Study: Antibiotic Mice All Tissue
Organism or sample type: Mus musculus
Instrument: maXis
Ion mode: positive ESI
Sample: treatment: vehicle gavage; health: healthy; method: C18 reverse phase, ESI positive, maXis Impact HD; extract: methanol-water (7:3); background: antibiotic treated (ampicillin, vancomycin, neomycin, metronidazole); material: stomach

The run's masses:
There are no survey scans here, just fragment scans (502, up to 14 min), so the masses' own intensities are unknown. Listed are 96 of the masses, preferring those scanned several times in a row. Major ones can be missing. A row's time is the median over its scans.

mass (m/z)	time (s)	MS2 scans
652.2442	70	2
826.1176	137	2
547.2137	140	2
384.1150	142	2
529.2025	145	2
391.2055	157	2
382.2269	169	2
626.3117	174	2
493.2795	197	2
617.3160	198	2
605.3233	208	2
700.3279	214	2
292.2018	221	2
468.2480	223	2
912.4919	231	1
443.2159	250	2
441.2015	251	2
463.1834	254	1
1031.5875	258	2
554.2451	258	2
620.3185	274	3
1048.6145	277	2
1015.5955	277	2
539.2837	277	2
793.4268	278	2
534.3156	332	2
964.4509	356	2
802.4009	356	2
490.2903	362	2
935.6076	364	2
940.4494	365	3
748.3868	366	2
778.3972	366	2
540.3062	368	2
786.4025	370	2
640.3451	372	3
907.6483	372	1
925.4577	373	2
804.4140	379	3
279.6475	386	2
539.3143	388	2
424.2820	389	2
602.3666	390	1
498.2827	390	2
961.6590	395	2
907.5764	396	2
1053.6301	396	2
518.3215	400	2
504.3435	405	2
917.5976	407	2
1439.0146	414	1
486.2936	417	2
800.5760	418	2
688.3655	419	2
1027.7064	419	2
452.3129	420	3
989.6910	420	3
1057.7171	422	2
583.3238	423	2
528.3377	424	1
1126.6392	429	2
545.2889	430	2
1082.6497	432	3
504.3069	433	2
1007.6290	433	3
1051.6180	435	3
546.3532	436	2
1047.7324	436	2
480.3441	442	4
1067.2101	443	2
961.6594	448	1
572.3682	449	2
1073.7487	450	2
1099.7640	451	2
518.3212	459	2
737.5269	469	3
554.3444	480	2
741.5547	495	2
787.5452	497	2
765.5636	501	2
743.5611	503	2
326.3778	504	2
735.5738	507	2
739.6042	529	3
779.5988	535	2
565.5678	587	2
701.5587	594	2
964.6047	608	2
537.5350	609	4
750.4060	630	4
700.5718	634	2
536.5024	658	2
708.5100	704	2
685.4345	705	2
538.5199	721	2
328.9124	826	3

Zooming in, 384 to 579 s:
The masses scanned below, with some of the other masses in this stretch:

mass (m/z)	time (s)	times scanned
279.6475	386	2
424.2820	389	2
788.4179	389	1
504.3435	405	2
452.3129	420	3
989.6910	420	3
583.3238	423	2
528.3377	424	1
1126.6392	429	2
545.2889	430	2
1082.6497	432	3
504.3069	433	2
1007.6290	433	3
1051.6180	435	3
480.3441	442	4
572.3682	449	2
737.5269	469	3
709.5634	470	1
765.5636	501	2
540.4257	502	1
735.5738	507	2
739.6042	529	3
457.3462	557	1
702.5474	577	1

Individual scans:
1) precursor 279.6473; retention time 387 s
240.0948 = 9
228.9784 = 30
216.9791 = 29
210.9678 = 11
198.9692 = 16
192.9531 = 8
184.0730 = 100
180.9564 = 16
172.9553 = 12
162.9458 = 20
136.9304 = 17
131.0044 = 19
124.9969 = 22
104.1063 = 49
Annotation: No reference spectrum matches. Formula: undetermined.

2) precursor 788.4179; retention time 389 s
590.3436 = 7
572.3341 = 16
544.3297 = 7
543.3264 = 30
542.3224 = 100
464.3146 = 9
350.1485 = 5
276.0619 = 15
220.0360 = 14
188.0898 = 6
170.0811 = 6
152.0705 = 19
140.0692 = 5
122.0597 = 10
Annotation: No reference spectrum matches. Formula: undetermined. Low-mass fragments fit 170.0811 C8H12NO3+, 152.0705 C8H10NO2+, 122.0597 C7H8NO+.

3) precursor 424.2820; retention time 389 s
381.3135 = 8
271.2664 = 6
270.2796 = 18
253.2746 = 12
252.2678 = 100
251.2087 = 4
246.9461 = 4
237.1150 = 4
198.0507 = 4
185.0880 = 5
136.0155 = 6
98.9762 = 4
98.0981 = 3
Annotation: Probably LPE O-15:1, C20H42NO6P, as [M+H]+. Confidence 0.86.
Peak assignments:
m/z 136.0155 C3H7NO3P+
m/z 252.2678 C17H34N+

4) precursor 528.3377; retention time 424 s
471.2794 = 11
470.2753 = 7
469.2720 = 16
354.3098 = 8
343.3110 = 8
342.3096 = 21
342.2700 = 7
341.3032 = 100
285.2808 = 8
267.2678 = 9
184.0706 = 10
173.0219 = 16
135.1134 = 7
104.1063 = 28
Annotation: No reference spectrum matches. Formula: undetermined. Low-mass fragments fit 104.1063 C5H14NO+. Commonly read as 104.1063 (choline), though other structures fit.

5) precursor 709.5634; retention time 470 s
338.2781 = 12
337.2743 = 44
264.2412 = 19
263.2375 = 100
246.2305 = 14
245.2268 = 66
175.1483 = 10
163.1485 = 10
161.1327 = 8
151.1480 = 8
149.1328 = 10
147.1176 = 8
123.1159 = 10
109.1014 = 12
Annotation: Composition C42H77O8+; not identified further.

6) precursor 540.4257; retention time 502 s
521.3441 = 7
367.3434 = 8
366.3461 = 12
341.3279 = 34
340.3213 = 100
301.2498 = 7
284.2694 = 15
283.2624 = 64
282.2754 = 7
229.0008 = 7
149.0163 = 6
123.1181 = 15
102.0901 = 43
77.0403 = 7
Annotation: Likely formula C31H57NO6 ([M+H]+, ion C31H58NO6+). Confidence 0.78.
Possible structures for C31H57NO6 [M+H]+ (probability):
CCCCCCCCCCCCCCCC(=O)OCCN1C(C)(C)CC(OC(=O)CCC(=O)O)CC1(C)C (in silico) 23%
something else 77%
Peak assignments:
m/z 102.0901 C5H12NO+
m/z 283.2624 C18H35O2+
m/z 340.3213 C21H42NO2+

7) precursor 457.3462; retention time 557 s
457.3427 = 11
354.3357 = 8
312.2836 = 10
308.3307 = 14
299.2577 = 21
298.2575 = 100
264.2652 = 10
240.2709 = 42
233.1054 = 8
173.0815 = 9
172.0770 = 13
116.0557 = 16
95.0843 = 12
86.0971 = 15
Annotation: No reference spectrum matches. Formula: undetermined. Low-mass fragments fit 173.0815 C9H9N4+.

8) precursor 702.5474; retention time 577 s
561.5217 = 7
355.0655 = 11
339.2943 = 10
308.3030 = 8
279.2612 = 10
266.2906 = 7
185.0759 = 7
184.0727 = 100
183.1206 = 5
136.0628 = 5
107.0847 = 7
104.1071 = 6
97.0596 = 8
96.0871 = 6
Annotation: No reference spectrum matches. Formula: undetermined. Low-mass fragments fit 107.0847 C8H11+, 104.1071 C5H14NO+.

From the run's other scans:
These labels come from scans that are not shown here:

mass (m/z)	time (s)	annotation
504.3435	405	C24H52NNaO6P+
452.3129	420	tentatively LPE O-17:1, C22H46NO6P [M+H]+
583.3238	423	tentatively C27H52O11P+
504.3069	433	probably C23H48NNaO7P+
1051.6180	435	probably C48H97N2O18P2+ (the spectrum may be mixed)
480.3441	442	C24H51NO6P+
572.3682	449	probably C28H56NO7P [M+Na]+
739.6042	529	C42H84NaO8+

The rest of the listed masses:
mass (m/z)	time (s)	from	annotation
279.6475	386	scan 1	unknown
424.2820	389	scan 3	likely LPE O-15:1, C20H42NO6P [M+H]+
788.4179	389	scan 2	unknown
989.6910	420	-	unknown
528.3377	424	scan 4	unknown
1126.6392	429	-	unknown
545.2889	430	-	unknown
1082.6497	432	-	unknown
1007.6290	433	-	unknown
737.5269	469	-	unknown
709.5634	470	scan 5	probably C42H77O8+
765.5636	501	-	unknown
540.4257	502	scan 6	probably C31H57NO6 [M+H]+
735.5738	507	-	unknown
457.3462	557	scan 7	unknown
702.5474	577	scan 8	unknown